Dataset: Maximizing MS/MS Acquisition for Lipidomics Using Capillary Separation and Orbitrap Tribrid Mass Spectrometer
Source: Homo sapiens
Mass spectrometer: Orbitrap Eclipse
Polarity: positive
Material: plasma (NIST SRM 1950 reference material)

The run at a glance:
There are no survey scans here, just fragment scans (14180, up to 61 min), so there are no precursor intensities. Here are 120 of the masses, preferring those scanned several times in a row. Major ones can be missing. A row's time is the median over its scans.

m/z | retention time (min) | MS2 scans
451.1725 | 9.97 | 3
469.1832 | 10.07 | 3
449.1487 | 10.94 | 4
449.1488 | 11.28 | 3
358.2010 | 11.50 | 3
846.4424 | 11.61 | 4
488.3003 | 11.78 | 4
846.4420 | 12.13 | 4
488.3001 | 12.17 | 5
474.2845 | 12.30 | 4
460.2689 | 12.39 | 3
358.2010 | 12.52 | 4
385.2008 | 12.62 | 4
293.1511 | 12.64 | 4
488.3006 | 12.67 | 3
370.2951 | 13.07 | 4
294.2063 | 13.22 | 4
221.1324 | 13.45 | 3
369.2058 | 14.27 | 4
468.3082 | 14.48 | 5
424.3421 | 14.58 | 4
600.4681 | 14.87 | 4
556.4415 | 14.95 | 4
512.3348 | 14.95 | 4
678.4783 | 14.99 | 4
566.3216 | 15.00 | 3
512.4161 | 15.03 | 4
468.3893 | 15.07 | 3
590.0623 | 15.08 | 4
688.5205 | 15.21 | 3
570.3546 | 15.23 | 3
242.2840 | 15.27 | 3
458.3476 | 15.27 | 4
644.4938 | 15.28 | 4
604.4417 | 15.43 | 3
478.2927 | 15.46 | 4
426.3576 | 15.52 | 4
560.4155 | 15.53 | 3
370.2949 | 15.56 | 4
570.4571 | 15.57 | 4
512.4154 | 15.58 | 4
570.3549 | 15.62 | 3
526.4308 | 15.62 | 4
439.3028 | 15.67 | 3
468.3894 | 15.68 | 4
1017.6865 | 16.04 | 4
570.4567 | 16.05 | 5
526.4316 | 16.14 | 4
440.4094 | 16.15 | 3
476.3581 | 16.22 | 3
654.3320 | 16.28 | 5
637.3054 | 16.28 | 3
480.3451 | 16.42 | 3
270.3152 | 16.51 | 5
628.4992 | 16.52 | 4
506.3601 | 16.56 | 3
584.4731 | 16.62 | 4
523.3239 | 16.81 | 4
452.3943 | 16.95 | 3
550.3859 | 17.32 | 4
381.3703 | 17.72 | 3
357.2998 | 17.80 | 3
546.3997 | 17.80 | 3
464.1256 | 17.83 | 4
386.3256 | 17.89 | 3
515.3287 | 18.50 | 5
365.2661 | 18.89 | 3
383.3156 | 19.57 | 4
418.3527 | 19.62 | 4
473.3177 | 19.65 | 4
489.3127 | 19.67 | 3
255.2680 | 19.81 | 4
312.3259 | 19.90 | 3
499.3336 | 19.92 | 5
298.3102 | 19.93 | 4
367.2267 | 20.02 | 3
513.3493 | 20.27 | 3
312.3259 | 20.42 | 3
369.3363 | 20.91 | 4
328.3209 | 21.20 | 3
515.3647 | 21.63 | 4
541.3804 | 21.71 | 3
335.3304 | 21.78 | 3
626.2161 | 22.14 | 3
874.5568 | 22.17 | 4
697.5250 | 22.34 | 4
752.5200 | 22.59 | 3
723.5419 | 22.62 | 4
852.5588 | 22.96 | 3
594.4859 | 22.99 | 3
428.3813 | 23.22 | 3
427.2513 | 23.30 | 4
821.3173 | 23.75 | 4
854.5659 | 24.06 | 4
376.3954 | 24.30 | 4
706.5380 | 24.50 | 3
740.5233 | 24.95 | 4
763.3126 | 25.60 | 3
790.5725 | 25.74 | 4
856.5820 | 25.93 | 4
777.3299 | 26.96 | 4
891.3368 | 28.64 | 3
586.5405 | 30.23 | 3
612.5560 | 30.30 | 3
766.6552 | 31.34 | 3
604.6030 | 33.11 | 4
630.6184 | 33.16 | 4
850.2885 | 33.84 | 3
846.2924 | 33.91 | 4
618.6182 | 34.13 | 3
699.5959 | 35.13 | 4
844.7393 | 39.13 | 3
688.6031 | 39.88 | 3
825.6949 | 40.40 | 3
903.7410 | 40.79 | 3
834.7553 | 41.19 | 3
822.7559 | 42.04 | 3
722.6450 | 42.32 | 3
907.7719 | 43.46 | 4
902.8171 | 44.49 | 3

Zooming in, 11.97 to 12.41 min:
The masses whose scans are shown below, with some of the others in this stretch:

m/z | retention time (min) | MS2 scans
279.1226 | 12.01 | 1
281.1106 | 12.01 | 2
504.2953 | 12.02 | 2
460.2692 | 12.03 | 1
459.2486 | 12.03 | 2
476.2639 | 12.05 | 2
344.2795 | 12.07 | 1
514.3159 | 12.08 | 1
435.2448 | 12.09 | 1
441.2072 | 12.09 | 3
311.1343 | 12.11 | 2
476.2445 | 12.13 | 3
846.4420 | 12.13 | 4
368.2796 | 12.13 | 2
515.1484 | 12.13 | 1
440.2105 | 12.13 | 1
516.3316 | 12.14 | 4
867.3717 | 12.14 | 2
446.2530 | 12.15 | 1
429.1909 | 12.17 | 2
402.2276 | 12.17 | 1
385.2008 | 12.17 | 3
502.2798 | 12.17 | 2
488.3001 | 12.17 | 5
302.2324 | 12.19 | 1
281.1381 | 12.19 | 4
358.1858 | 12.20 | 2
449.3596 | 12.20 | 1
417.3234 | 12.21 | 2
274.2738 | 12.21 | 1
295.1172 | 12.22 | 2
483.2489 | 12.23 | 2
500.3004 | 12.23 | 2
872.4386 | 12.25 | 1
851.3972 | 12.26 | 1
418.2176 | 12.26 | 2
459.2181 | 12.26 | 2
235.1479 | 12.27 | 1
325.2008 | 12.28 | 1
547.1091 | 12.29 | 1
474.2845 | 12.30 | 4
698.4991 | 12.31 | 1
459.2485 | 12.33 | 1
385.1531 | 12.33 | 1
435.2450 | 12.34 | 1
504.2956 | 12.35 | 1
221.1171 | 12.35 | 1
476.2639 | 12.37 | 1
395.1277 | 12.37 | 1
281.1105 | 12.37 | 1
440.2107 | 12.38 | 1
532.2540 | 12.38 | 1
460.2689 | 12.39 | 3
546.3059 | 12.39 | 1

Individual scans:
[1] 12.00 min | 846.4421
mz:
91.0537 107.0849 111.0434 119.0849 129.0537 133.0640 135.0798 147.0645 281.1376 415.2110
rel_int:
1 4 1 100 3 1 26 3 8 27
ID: Tentative composition C48H64NO12+. This ion alone may not settle the call.
Assigned peaks:
  119.0849 C9H11+
  135.0798 C9H11O+
  281.1376 C15H21O5+
  415.2110 C24H31O6+

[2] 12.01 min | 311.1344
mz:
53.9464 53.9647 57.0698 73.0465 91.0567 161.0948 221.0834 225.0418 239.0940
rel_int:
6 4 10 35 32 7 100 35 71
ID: Likely siloxane background ion.

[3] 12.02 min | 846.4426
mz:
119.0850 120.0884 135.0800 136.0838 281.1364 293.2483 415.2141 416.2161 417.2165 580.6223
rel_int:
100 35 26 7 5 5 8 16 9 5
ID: Tentative composition C48H64NO12+. This ion alone may not settle the call.
Assigned peaks:
  119.0850 C9H11+
  135.0800 C9H11O+

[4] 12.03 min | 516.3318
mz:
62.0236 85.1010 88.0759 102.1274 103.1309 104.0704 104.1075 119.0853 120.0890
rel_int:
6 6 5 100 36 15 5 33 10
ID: By mass alone: 119.0853 C9H11+, 104.0704 C4H10NO2+, 102.1274 C6H16N+, 88.0759 C4H10NO+, 85.1010 C6H13+. Formula: undetermined. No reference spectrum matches.

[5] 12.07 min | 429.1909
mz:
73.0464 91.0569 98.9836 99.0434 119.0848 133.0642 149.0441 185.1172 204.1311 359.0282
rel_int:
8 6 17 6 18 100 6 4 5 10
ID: Tentative composition C24H29O7+. This ion alone may not settle the call.
Assigned peaks:
  99.0434 C5H7O2+
  119.0848 C9H11+
  133.0642 C9H9O+
  149.0441 C5H9O5+
  185.1172 C10H17O3+

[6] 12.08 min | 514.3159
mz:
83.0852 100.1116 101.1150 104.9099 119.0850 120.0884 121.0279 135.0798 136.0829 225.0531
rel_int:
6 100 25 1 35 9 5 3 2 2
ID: Tentative composition C30H44NO6+.
Assigned peaks:
  83.0852 C6H11+
  100.1116 C6H14N+
  119.0850 C9H11+
  121.0279 C7H5O2+

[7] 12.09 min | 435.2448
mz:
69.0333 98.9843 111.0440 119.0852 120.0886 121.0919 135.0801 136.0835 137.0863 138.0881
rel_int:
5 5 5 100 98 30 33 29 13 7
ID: By mass alone: 135.0801 C9H11O+, 119.0852 C9H11+, 69.0333 C4H5O+. Formula candidates: C18H35N4O8+, score 0.08. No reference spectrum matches.

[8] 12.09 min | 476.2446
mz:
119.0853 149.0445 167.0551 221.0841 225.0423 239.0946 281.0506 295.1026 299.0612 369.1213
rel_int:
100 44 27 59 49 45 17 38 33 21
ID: By mass alone: 119.0853 C9H11+. Formula: undetermined. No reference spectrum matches.

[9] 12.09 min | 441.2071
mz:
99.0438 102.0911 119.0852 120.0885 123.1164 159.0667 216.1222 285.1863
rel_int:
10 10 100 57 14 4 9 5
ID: By mass alone: 123.1164 C9H15+, 119.0852 C9H11+, 102.0911 C5H12NO+, 99.0438 C5H7O2+. Formula: undetermined. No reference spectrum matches.

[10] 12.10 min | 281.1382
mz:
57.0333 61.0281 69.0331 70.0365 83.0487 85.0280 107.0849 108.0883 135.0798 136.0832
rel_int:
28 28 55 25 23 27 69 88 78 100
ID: The ion is C15H21O5+. This scan alone may not settle the call.
Assigned peaks:
  57.0333 C3H5O+
  61.0281 C2H5O2+
  69.0331 C4H5O+
  83.0487 C5H7O+ loss of C10H14O4
  85.0280 C4H5O2+ loss of C11H16O3
  107.0849 C8H11+ loss of C7H10O5
  135.0798 C9H11O+ loss of C6H10O4
Ranked candidates for C15H22O6 [M+H-H2O]+:
  Cc1ccc(C2OC(CO)C(O)C(C(O)CO)O2)cc1C, p=0.24
  Cc1ccc(C2OCC(O)C(C(O)C(O)CO)O2)cc1C, p=0.08
  Cc1ccc(C2OCC(O)C(C(O)C(O)CO)O2)c(C)c1, p=0.06
  none of these, p=0.62

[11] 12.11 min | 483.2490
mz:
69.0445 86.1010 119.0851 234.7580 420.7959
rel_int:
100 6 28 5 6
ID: By mass alone: 119.0851 C9H11+, 69.0445 C3H5N2+. Formula candidates: C27H35N2O6+, score 0.34. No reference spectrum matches.

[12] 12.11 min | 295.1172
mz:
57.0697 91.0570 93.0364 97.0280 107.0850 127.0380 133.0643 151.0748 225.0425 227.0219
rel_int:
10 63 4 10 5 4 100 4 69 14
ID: Likely siloxane background ion.

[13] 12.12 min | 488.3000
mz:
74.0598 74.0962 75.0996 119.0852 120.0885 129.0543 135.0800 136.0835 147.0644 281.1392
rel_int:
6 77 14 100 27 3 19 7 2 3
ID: By mass alone: 135.0800 C9H11O+, 119.0852 C9H11+, 74.0962 C4H12N+, 74.0598 C3H8NO+. Formula: undetermined. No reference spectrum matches.

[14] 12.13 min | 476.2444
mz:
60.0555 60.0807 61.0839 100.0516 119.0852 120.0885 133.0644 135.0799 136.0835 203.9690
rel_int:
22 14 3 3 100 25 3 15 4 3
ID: Likely siloxane background ion. This scan alone may not settle the call.

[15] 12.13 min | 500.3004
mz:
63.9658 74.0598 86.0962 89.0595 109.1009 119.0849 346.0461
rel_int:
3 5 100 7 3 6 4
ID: Formula candidates: C29H42NO6+, score 0.85. Under C29H42NO6+: fragments: 119.0849 C9H11+, 86.0962 C5H12N+, 74.0598 C3H8NO+. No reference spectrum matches.

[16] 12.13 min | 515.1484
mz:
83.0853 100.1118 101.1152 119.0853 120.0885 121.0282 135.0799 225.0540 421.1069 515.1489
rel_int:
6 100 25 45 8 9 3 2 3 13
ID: By mass alone: 119.0853 C9H11+, 100.1118 C6H14N+, 83.0853 C6H11+. Formula: undetermined. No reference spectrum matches.

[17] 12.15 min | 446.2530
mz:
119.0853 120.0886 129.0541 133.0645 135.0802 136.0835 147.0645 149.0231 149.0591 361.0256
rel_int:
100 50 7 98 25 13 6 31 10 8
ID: Tentative composition C25H36NO6+.
Assigned peaks:
  119.0853 C9H11+
  129.0541 C6H9O3+
  133.0645 C9H9O+
  135.0802 C9H11O+
  147.0645 C6H11O4+
  149.0231 C8H5O3+
  149.0591 C9H9O2+
Ranked candidates for C25H32O6 [M+NH4]+:
  Cc1ccc(C2OC(C(O)CO)C3OC(c4ccc(C)c(C)c4)OC(C)C3O2)cc1C, p=0.06
  Cc1ccc(C2OC3COC(c4ccc(C(C)C)cc4)OC3C(C(O)CO)O2)cc1C, p=0.06
  Cc1ccc(C2OCC3OC(c4ccc(C(C)C)cc4)OC(C(O)CO)C3O2)cc1C, p=0.04
  none of these, p=0.84

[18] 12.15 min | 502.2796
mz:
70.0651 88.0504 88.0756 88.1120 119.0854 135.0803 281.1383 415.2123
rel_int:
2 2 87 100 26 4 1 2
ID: Formula candidates: C28H40NO7+, score 0.90. Under C28H40NO7+: fragments: 135.0803 C9H11O+, 119.0854 C9H11+, 88.1120 C5H14N+, 88.0756 C4H10NO+. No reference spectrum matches.

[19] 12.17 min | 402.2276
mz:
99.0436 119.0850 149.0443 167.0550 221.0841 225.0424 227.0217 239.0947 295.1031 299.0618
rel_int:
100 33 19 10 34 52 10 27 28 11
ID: Likely siloxane background ion.

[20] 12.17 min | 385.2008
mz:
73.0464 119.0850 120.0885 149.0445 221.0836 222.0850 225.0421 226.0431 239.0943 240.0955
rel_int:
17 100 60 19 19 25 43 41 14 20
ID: By mass alone: 119.0850 C9H11+. Formula: undetermined. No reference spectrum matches.

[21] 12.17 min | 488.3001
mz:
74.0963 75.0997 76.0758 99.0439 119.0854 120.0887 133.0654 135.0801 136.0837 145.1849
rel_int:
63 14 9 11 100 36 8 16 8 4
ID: By mass alone: 135.0801 C9H11O+, 119.0854 C9H11+, 99.0439 C5H7O2+, 76.0758 C3H10NO+, 74.0963 C4H12N+. Formula: undetermined. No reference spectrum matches.

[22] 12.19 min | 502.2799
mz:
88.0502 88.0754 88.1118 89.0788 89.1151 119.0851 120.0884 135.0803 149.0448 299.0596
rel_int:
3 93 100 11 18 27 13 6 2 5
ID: By mass alone: 135.0803 C9H11O+, 119.0851 C9H11+, 88.1118 C5H14N+, 88.0754 C4H10NO+. Formula: undetermined. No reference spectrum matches.

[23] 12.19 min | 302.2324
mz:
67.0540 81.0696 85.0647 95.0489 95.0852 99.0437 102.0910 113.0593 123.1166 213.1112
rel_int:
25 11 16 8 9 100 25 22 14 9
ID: The ion is C16H32NO4+.
Assigned peaks:
  67.0540 C5H7+
  81.0696 C6H9+
  85.0647 C5H9O+
  95.0489 C6H7O+
  95.0852 C7H11+
  99.0437 C5H7O2+
  113.0593 C6H9O2+ loss of C10H23NO2
  123.1166 C9H15+ loss of C7H17NO4

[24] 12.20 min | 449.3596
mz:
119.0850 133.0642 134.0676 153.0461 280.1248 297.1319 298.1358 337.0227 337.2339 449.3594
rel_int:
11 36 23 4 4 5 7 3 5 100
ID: Tentative composition C26H50NaO4+.
Assigned peaks:
  119.0850 C9H11+
  133.0642 C9H9O+
  337.2339 C18H34NaO4+ loss of C8H16
  449.3594 precursor
Ranked candidates for C26H50O4 [M+Na]+:
  Dioctyl sebacate, CCCCCCCCOC(=O)CCCCCCCCC(=O)OCCCCCCCC, p=0.13
  bis (2ethylhexyl) sebacate, CCCCC(CC)COC(=O)CCCCCCCCC(=O)OCC(CC)CCCC, p=0.04
  bis(6-methylheptyl) 2,3-di(propan-2-yl)butanedioate, CC(C)CCCCCOC(=O)C(C(C)C)C(C(=O)OCCCCCC(C)C)C(C)C, p=0.03
  bis(6-methylheptyl) decanedioate, CC(C)CCCCCOC(=O)CCCCCCCCC(=O)OCCCCCC(C)C, p=0.03
  none of these, p=0.77

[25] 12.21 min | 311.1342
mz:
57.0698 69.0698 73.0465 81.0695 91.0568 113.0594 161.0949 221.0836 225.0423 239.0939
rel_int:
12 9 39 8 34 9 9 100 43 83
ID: Likely siloxane background ion.

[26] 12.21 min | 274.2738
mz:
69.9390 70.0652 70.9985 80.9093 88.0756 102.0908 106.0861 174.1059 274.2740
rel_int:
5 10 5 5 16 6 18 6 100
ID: Tentatively Lauryldiethanolamine, CCCCCCCCCCCCN(CCO)CCO or a related isomer (C16H35NO2, [M+H]+).
Assigned peaks:
  70.0652 C4H8N+
  88.0756 C4H10NO+ loss of C12H26O
  102.0908 C5H12NO+ loss of C11H24O
  106.0861 C4H12NO2+ loss of C12H24
  274.2740 precursor

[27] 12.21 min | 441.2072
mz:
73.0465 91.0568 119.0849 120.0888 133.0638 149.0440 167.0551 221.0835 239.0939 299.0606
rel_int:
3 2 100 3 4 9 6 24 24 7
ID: By mass alone: 149.0440 C5H9O5+, 119.0849 C9H11+. Formula candidates: C17H33N2O11+, score 0.19. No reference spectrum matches.

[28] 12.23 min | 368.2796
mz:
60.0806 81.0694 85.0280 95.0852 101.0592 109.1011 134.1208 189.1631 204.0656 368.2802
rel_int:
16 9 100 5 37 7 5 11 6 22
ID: The ion is C21H38NO4+.
Assigned peaks:
  60.0806 C3H10N+
  81.0694 C6H9+
  85.0280 C4H5O2+
  95.0852 C7H11+
  101.0592 C5H9O2+
  109.1011 C8H13+
  189.1631 C14H21+ loss of C7H17NO4
  368.2802 precursor

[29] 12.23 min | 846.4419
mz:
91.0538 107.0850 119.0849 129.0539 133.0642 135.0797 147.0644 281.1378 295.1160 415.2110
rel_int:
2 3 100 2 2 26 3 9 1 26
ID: Tentative composition C48H64NO12+. This ion alone may not settle the call.
Assigned peaks:
  119.0849 C9H11+
  135.0797 C9H11O+
  281.1378 C15H21O5+
  415.2110 C24H31O6+

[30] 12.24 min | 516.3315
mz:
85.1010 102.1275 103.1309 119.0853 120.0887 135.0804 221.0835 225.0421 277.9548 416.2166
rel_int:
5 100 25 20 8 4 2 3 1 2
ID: By mass alone: 119.0853 C9H11+, 102.1275 C6H16N+. Formula: undetermined. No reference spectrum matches.

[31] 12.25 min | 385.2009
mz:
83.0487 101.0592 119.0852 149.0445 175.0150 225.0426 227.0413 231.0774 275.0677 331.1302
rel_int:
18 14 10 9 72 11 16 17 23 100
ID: By mass alone: 119.0852 C9H11+, 101.0592 C5H9O2+, 83.0487 C5H7O+. Formula: undetermined. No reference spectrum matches.

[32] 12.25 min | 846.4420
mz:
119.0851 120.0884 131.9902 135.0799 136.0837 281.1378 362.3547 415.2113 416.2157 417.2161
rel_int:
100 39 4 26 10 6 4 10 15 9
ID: Tentative composition C48H64NO12+. This ion alone may not settle the call.
Assigned peaks:
  119.0851 C9H11+
  135.0799 C9H11O+
  281.1378 C15H21O5+
  415.2113 C24H31O6+

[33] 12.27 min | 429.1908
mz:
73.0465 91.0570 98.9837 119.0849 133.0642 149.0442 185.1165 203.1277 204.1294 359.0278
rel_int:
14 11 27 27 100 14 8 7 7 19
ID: By mass alone: 149.0442 C5H9O5+, 119.0849 C9H11+. Formula: undetermined. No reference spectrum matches.

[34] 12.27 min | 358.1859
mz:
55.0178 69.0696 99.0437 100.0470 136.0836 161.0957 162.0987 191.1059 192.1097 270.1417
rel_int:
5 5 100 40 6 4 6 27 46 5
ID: Tentative composition C17H28NO7+.
Assigned peaks:
  55.0178 C3H3O+
  69.0696 C5H9+
  99.0437 C5H7O2+
  161.0957 C11H13O+ loss of C6H15NO6
  191.1059 C12H15O2+ loss of C5H13NO5

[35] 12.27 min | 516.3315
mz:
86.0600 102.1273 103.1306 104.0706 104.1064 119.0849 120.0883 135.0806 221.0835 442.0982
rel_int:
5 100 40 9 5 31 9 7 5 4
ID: By mass alone: 135.0806 C9H11O+, 119.0849 C9H11+, 104.1064 C5H14NO+, 104.0706 C4H10NO2+, 102.1273 C6H16N+, 86.0600 C4H8NO+. Formula: undetermined. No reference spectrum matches.

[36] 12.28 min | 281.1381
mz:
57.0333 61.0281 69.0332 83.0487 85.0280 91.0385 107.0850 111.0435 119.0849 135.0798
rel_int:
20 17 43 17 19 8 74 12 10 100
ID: The ion is C15H21O5+.
Assigned peaks:
  57.0333 C3H5O+
  61.0281 C2H5O2+
  69.0332 C4H5O+
  83.0487 C5H7O+ loss of C10H14O4
  85.0280 C4H5O2+ loss of C11H16O3
  91.0385 C3H7O3+ loss of C12H14O2
  107.0850 C8H11+ loss of C7H10O5
  111.0435 C6H7O2+ loss of C9H14O3
  119.0849 C9H11+ loss of C6H10O5
  135.0798 C9H11O+ loss of C6H10O4
Ranked candidates for C15H22O6 [M+H-H2O]+:
  Cc1ccc(C2OC(CO)C(O)C(C(O)CO)O2)cc1C, p=0.27
  Cc1ccc(C2OCC(O)C(C(O)C(O)CO)O2)cc1C, p=0.09
  Cc1ccc(C2OCC(O)C(C(O)C(O)CO)O2)c(C)c1, p=0.07
  none of these, p=0.57

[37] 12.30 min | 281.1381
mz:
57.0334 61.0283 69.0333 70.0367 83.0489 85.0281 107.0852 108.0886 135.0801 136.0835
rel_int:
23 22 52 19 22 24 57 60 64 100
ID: The ion is C15H21O5+. This scan alone may not settle the call.
Assigned peaks:
  57.0334 C3H5O+
  61.0283 C2H5O2+
  69.0333 C4H5O+
  83.0489 C5H7O+ loss of C10H14O4
  85.0281 C4H5O2+ loss of C11H16O3
  107.0852 C8H11+ loss of C7H10O5
  135.0801 C9H11O+ loss of C6H10O4
Ranked candidates for C15H22O6 [M+H-H2O]+:
  Cc1ccc(C2OC(CO)C(O)C(C(O)CO)O2)cc1C, p=0.24
  Cc1ccc(C2OCC(O)C(C(O)C(O)CO)O2)cc1C, p=0.08
  Cc1ccc(C2OCC(O)C(C(O)C(O)CO)O2)c(C)c1, p=0.06
  none of these, p=0.62

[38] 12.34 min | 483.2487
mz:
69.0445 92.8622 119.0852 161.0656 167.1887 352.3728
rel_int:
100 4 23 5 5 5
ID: By mass alone: 119.0852 C9H11+, 69.0445 C3H5N2+. Formula candidates: C27H35N2O6+, score 0.31. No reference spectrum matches.

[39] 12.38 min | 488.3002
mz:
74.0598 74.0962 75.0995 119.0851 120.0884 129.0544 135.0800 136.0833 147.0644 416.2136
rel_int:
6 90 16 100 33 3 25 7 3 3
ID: By mass alone: 135.0800 C9H11O+, 119.0851 C9H11+, 74.0962 C4H12N+, 74.0598 C3H8NO+. Formula: undetermined. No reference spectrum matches.

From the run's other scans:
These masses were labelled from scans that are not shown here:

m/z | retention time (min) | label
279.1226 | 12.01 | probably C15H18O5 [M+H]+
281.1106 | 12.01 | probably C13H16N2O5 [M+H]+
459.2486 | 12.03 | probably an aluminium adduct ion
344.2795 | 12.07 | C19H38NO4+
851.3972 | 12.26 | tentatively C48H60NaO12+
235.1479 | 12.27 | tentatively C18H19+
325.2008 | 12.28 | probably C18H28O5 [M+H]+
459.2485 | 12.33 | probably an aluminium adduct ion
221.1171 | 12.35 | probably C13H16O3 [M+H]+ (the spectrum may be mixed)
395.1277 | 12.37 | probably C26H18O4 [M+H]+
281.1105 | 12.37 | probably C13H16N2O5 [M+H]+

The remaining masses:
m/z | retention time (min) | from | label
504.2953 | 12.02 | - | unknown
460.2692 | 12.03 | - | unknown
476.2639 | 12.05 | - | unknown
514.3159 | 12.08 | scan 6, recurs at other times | tentatively C30H44NO6+ (perhaps background, or a peak's tail)
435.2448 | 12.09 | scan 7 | unknown
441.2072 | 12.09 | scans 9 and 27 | unknown
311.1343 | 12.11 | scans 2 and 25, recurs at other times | probably a siloxane background ion (perhaps background, or a peak's tail)
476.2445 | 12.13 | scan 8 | unknown
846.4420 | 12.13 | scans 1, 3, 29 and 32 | tentatively C48H64NO12+
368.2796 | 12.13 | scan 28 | C21H38NO4+
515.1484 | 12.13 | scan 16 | unknown
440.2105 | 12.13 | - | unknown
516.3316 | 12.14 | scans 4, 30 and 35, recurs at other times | unknown (perhaps background, or a peak's tail)
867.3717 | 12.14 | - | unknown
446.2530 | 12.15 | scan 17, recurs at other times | tentatively C25H36NO6+ (perhaps background, or a peak's tail)
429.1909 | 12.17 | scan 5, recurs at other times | tentatively C24H29O7+ (perhaps background, or a peak's tail)
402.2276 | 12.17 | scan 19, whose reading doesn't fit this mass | unknown
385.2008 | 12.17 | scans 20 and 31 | unknown
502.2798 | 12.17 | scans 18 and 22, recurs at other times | unknown (perhaps background, or a peak's tail)
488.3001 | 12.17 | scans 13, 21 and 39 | unknown
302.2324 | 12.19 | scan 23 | C16H32NO4+
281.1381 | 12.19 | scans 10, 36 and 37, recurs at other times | probably C15H21O5+ (perhaps background, or a peak's tail)
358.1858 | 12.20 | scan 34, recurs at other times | tentatively C17H28NO7+ (perhaps background, or a peak's tail)
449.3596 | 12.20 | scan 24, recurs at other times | tentatively C26H50NaO4+ (perhaps background, or a peak's tail)
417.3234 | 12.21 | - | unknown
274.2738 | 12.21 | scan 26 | tentatively Lauryldiethanolamine or an isomer, C16H35NO2 [M+H]+, usually a lab contaminant
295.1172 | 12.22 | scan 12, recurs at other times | probably a siloxane background ion (perhaps background, or a peak's tail)
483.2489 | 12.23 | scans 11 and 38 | unknown
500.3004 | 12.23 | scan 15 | unknown
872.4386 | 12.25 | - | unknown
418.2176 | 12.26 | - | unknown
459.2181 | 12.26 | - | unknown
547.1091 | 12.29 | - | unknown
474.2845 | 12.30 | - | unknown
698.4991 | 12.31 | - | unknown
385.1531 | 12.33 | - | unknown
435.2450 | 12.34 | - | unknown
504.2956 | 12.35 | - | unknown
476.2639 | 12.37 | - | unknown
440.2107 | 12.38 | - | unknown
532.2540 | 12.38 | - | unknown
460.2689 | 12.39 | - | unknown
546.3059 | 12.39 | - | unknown